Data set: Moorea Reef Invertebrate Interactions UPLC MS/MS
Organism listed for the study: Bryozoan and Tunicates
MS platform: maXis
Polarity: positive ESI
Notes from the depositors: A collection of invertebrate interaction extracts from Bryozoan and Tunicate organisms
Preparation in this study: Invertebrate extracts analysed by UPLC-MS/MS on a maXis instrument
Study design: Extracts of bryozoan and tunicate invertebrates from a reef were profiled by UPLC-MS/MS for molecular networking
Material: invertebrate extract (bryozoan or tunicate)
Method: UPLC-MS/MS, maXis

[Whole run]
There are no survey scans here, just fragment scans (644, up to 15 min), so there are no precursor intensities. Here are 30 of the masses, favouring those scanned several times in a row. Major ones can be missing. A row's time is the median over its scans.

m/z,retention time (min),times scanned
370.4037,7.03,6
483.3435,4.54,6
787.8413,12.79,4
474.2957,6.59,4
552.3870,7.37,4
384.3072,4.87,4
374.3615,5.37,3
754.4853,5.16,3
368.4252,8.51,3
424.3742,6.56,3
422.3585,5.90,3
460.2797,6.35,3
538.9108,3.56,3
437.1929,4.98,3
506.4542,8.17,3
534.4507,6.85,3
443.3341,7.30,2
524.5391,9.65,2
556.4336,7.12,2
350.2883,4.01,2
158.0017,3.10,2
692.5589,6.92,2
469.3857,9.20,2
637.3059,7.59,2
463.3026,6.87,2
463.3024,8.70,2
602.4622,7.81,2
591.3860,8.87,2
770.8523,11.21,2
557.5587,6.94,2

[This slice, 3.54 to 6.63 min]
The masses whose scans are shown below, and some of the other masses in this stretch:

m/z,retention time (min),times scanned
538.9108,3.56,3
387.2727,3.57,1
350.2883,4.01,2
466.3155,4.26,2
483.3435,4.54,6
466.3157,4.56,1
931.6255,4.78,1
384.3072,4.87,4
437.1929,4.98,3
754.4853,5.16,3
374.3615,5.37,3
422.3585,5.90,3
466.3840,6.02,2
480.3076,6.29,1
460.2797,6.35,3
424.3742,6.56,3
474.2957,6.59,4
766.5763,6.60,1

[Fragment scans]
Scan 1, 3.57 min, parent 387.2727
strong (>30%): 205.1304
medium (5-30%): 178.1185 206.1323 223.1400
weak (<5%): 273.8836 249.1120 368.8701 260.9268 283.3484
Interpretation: Ion formula C20H36N4NaO2+; adduct and structure open.

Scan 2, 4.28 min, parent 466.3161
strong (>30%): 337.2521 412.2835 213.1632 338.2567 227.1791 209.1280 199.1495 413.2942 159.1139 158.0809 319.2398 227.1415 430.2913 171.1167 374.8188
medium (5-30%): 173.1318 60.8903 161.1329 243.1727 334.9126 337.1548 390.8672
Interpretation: Ion formula C26H44NO6+; adduct and structure open. Likely class: Steroids and steroid derivatives.

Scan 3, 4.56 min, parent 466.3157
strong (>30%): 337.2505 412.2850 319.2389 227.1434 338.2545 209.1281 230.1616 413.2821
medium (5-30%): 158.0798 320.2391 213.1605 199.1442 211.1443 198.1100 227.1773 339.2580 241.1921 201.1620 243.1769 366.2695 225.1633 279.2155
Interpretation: Ion formula C26H44NO6+; adduct and structure open. Likely class: Steroids and steroid derivatives.

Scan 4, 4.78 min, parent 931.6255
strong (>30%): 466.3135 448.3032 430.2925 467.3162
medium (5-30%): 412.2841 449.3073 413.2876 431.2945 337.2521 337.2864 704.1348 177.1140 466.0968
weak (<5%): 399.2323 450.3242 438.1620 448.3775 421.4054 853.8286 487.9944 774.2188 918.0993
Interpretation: Ion formula C52H87N2O12+; adduct and structure open. Likely class: Steroids and steroid derivatives.

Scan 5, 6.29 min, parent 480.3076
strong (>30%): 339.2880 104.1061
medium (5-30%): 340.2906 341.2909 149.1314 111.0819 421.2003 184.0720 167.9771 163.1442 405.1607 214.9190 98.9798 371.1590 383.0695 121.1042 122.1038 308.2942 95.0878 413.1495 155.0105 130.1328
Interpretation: Ion formula C23H47NO7P+; adduct and structure open. Likely class: Glycerophospholipids.

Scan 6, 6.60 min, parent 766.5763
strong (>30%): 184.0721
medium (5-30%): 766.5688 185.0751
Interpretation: Ion formula C44H81NO7P+; adduct and structure open. Likely class: Glycerophospholipids.

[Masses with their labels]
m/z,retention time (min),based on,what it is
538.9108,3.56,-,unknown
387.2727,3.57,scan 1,C20H36N4NaO2+
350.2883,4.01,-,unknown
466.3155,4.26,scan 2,C26H44NO6+
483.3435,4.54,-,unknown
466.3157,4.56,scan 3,C26H44NO6+
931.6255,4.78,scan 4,C52H87N2O12+
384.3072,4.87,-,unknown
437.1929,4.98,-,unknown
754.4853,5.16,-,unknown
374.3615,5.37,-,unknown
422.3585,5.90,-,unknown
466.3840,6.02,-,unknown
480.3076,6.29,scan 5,C23H47NO7P+
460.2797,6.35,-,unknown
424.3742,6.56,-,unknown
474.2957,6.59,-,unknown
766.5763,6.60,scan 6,C44H81NO7P+